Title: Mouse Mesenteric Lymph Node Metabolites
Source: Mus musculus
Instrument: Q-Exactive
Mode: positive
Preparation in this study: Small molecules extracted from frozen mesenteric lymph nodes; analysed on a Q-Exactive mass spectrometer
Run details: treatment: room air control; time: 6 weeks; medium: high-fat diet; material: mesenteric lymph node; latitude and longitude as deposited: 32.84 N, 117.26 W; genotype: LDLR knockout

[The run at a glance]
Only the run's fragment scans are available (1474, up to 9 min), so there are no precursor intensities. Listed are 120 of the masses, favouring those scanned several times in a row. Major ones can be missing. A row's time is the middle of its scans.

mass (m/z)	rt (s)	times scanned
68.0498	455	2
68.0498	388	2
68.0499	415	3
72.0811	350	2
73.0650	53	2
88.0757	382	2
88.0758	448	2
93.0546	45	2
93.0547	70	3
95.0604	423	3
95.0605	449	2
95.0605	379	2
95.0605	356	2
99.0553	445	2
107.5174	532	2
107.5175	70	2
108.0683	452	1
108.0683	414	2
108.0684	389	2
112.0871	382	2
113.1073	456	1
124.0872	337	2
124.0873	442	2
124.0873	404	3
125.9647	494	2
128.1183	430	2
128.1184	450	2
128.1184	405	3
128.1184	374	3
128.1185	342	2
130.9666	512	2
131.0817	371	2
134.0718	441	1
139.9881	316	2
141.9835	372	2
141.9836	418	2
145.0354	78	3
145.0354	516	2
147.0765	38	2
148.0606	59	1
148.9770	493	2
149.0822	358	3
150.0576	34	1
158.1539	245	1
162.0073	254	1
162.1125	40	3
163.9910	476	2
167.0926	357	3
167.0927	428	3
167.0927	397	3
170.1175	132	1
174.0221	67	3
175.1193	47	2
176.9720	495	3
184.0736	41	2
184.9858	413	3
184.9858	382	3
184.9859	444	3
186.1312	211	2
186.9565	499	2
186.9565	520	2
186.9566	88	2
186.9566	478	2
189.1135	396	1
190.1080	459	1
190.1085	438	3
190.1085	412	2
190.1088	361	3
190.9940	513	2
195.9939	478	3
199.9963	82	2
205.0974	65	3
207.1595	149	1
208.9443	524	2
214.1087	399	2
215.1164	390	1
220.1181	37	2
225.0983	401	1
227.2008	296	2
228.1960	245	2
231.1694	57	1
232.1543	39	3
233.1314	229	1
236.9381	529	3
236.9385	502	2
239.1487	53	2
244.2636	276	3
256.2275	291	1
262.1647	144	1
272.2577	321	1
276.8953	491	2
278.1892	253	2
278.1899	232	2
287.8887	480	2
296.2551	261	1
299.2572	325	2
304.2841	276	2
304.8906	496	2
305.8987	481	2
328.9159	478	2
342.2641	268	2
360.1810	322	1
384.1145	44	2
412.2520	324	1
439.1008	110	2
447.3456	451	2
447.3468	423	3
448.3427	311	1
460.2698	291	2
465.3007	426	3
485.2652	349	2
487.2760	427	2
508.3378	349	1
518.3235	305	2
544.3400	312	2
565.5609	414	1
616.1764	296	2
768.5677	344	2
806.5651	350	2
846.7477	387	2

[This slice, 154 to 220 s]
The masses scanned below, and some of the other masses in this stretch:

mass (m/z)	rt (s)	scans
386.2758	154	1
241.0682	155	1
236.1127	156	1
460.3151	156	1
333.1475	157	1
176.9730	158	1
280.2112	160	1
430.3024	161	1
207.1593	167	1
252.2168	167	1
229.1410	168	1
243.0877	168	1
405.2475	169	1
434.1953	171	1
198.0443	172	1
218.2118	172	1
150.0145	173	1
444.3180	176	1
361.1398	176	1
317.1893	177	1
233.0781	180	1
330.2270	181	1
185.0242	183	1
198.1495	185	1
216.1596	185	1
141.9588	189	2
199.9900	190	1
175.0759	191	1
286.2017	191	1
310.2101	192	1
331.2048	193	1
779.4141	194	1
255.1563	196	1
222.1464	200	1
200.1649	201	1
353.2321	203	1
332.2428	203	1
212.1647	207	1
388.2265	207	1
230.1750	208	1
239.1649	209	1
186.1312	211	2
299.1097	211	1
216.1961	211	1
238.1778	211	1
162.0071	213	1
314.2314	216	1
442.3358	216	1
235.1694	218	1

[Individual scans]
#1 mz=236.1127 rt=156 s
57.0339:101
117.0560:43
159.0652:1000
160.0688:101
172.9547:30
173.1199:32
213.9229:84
Assigned ions: 159.0652 C7H11O4+, 57.0339 C3H5O+. Likely triacetin, CC(=O)OCC(COC(C)=O)OC(C)=O (C9H14O6, [M+NH4]+). Confidence 0.74.
Possible structures for C9H14O6 [M+NH4]+ (probability):
triacetin, CC(=O)OCC(COC(C)=O)OC(C)=O: 0.74
1,1-diacetyloxypropan-2-yl acetate, CC(=O)OC(C)C(OC(C)=O)OC(C)=O: 0.09
2,2-diacetyloxypropyl acetate, CC(=O)OCC(C)(OC(C)=O)OC(C)=O: 0.04
not listed: 0.13

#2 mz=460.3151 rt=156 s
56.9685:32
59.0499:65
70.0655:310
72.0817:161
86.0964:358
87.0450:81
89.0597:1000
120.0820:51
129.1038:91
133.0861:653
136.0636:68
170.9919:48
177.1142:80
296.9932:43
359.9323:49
Fragments: 133.0861 C6H13O3+, 89.0597 C4H9O2+. Tentative composition C20H46NO10+. Confidence 0.88.

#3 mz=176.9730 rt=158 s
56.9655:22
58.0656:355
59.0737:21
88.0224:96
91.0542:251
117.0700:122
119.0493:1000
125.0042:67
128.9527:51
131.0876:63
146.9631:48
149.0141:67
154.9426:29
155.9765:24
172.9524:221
No confident formula. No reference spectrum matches.

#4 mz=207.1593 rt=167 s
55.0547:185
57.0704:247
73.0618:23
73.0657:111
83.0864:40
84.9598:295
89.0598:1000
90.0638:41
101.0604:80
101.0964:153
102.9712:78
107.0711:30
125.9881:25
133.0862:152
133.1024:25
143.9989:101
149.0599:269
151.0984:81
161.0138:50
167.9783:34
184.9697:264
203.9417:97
Assigned product ions: 89.0598 C4H9O2+, 57.0704 C4H9+. Likely Triethylene glycol monobutyl ether, CCCCOCCOCCOCCO (C10H22O4, [M+H]+). Confidence 0.85.
Possible structures for C10H22O4 [M+H]+ (probability):
Triethylene glycol monobutyl ether, CCCCOCCOCCOCCO: 0.85
not listed: 0.15

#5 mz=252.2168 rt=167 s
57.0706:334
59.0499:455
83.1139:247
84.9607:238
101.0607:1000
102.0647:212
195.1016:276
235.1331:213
No confident formula. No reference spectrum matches.

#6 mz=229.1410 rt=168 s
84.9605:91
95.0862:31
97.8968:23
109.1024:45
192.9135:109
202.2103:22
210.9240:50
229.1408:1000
Comes out with scan 4, and the two masses fit one molecule, C10H22O4, as [M+H]+ there and [M+Na]+ here. That would make the ion C10H22NaO4+.

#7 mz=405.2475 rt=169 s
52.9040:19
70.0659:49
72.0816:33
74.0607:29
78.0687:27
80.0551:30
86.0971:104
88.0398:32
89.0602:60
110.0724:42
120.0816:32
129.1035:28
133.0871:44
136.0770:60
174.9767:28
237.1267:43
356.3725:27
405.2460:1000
Low-mass fragments fit 136.0770 C8H10NO+, 89.0602 C4H9O2+, 86.0971 C5H12N+, 72.0816 C4H10N+, 70.0659 C4H8N+. No confident formula. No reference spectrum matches.

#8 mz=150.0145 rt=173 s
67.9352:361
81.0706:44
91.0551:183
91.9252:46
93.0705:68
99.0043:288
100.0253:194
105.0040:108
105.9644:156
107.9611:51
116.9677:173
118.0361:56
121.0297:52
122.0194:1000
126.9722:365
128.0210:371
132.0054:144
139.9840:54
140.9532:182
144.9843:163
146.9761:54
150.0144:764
Neutral losses: CO to 122.0194. No confident formula. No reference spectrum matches.

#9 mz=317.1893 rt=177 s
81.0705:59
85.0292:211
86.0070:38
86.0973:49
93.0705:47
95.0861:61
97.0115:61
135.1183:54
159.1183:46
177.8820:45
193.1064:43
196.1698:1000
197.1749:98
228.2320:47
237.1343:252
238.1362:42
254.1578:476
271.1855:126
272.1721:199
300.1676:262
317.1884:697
Neutral losses: CH2O2 to 271.1855. Peaks explained: 254.1578 C14H24NOS+, 196.1698 C12H22NO+, 85.0292 C4H5O2+. C15H29N2O3S+; most likely C15H28N2O3S as [M+H]+. No structure assigned. Confidence 0.75.

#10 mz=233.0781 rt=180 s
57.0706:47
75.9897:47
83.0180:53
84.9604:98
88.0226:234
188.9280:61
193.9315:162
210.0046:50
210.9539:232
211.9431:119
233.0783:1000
Ion formula C11H14NaO4+; adduct and structure open. This ion alone may not settle the call.

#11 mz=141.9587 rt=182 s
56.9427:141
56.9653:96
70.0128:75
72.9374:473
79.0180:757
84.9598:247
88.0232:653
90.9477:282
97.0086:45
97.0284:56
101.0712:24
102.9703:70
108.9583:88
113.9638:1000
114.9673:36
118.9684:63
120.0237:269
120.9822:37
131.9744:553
Likely inorganic or metal-containing ion. Confidence 0.80.

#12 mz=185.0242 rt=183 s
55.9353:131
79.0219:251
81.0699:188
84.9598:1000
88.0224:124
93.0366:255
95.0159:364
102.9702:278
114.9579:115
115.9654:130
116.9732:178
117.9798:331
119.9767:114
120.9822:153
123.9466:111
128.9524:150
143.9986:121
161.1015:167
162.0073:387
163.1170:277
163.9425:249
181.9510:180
No confident formula. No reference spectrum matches.

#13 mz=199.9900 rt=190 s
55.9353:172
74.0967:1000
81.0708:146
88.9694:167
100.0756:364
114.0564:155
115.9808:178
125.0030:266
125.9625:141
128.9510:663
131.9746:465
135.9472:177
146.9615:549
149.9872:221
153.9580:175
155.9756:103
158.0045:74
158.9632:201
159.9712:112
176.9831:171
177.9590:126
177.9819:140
Likely inorganic or metal-containing ion. Confidence 0.80.

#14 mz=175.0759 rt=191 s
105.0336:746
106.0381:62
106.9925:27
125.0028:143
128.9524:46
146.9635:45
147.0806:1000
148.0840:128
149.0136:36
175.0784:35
Neutral losses: CO to 147.0806. Peaks explained: 147.0806 C10H11O+, 105.0336 C7H5O+. Likely 4-Benzoylbutyric acid, O=C(O)CCCC(=O)c1ccccc1 (C11H12O3, [M+H-H2O]+). Confidence 0.72.
Possible structures for C11H12O3 [M+H-H2O]+ (probability):
4-Benzoylbutyric acid, O=C(O)CCCC(=O)c1ccccc1: 0.72
not listed: 0.28

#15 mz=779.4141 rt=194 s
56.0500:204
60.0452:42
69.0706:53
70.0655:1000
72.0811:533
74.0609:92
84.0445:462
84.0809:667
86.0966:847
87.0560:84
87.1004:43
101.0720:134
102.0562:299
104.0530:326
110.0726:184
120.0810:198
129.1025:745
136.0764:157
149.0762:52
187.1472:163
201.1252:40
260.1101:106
Low-mass fragments fit 86.0966 C5H12N+, 84.0809 C5H10N+, 84.0445 C4H6NO+, 72.0811 C4H10N+, 70.0655 C4H8N+. No confident formula. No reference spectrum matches.

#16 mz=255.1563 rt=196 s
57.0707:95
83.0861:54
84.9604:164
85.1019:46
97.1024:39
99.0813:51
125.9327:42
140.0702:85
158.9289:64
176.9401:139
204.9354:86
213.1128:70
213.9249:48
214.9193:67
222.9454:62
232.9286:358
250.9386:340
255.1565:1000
Ion formula C12H24NaO4+; adduct and structure open. This ion alone may not settle the call. Some main peaks are unassigned, so the spectrum may be mixed.

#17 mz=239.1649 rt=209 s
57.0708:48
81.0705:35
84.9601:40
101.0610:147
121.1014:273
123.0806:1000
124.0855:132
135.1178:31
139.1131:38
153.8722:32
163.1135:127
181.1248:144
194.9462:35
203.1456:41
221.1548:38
Tentative formulas, best first: C14H23O3+, score 0.88. Assuming C14H23O3+: fragment formulas: 123.0806 C8H11O+, 121.1014 C9H13+, 57.0708 C4H9+. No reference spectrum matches.

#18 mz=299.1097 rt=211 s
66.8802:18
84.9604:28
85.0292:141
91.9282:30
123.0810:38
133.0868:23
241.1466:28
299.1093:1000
Likely Triethyl citrate, CCOC(=O)CC(O)(CC(=O)OCC)C(=O)OCC (C12H20O7, [M+Na]+). Confidence 0.86. Likely class: Carboxylic acids and derivatives. This ion alone may not settle the call.

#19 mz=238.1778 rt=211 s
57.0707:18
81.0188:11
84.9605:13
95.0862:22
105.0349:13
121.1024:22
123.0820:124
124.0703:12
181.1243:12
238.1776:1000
Ion formula C12H25NNaO2+; adduct and structure open. This ion alone may not settle the call.

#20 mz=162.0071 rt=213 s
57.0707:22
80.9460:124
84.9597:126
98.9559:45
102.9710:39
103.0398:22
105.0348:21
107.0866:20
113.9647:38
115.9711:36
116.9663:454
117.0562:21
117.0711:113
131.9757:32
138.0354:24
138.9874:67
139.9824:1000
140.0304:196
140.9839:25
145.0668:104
Likely inorganic or metal-containing ion. Confidence 0.80.

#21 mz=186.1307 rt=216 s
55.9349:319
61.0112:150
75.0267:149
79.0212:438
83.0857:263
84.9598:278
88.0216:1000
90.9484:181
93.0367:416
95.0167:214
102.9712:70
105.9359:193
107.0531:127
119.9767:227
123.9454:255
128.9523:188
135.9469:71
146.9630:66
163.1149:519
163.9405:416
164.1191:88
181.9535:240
Fragments: 88.0216 C3H6NS+, 83.0857 C6H11+, 75.0267 C3H7S+, 61.0112 C2H5S+. Tentative composition C10H20NS+. Some main peaks are unassigned, so the spectrum may be mixed.

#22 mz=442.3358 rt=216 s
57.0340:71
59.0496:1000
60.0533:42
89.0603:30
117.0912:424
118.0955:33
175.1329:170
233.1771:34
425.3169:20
Likely PPG (7), CC(O)COC(C)COC(C)COC(C)COC(C)COC(C)COC(C)CO (C21H44O8, [M+NH4]+). Confidence 0.86.
Possible structures for C21H44O8 [M+NH4]+ (probability):
PPG (7), CC(O)COC(C)COC(C)COC(C)COC(C)COC(C)COC(C)CO: 0.86
CC(O)COCC(C)OCC(C)OCC(C)OCC(C)OCC(C)OCC(C)O: 0.03
not listed: 0.11

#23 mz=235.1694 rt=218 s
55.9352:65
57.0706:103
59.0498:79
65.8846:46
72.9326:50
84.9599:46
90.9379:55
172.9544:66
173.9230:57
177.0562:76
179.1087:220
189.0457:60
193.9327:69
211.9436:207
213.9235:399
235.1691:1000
Assigned ions: 59.0498 C3H7O+, 57.0706 C4H9+. C15H23O2+; most likely C15H22O2 as [M+H]+. No structure assigned.

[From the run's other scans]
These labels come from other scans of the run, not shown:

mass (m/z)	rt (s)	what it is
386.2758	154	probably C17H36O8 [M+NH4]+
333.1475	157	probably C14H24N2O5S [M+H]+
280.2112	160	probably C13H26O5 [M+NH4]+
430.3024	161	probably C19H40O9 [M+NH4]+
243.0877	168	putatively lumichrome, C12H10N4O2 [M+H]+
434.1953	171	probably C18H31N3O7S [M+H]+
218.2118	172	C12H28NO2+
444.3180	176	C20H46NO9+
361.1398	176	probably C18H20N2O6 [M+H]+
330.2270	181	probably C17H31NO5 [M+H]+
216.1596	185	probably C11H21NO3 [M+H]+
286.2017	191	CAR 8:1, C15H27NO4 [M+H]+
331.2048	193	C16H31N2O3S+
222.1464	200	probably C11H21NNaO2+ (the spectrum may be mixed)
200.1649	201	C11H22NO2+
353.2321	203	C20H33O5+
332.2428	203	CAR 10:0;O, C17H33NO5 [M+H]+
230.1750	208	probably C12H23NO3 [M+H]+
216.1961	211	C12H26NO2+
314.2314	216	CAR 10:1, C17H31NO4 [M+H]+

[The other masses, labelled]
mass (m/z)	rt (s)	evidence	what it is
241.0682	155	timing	probably [M+Na]+ of the molecule that gives 236.1127 (likely triacetin)
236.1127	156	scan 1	likely triacetin, C9H14O6 [M+NH4]+
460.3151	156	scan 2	tentatively C20H46NO10+
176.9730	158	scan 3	unknown
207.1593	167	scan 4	likely Triethylene glycol monobutyl ether, C10H22O4 [M+H]+, usually a lab contaminant
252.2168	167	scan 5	unknown
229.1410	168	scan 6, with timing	probably [M+Na]+ of the molecule that gives 207.1593 (likely Triethylene glycol monobutyl ether), usually a lab contaminant
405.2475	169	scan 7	unknown
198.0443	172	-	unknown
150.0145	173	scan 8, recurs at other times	unknown (perhaps background, or a peak's tail)
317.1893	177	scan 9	probably C15H28N2O3S [M+H]+
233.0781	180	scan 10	probably C11H14NaO4+
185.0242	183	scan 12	unknown
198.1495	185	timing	probably [M+H-H2O]+ of the molecule that gives 216.1596 (C11H21NO3)
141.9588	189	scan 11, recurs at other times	probably an inorganic or metal-containing ion (perhaps background, or a peak's tail)
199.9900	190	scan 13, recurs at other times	probably an inorganic or metal-containing ion (perhaps background, or a peak's tail)
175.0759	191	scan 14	likely 4-Benzoylbutyric acid, C11H12O3 [M+H-H2O]+
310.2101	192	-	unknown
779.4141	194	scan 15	unknown
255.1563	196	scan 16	probably C12H24NaO4+ (the spectrum may be mixed)
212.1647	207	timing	probably [M+H-H2O]+ of the molecule that gives 230.1750 (C12H23NO3)
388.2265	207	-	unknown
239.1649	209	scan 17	unknown
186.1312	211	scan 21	tentatively C10H20NS+ (the spectrum may be mixed)
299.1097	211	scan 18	likely Triethyl citrate, C12H20O7 [M+Na]+, usually a lab contaminant
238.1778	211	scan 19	probably C12H25NNaO2+
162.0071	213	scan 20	probably an inorganic or metal-containing ion
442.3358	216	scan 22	likely PPG (7), C21H44O8 [M+NH4]+, usually a lab contaminant
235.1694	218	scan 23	probably C15H22O2 [M+H]+

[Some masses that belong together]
- At 156 s, 2 masses probably come from one molecule, likely triacetin (C9H14O6): 236.1127 [M+NH4]+ and 241.0682 [M+Na]+.
- At 167 s, 2 masses probably come from one molecule, likely Triethylene glycol monobutyl ether (C10H22O4), usually a lab contaminant: 207.1593 [M+H]+ and 229.1410 [M+Na]+.
- At 185 s, 2 masses probably come from one molecule, C11H21NO3: 216.1596 [M+H]+ and 198.1495 [M+H-H2O]+.
- At 208 s, 2 masses probably come from one molecule, C12H23NO3: 230.1750 [M+H]+ and 212.1647 [M+H-H2O]+.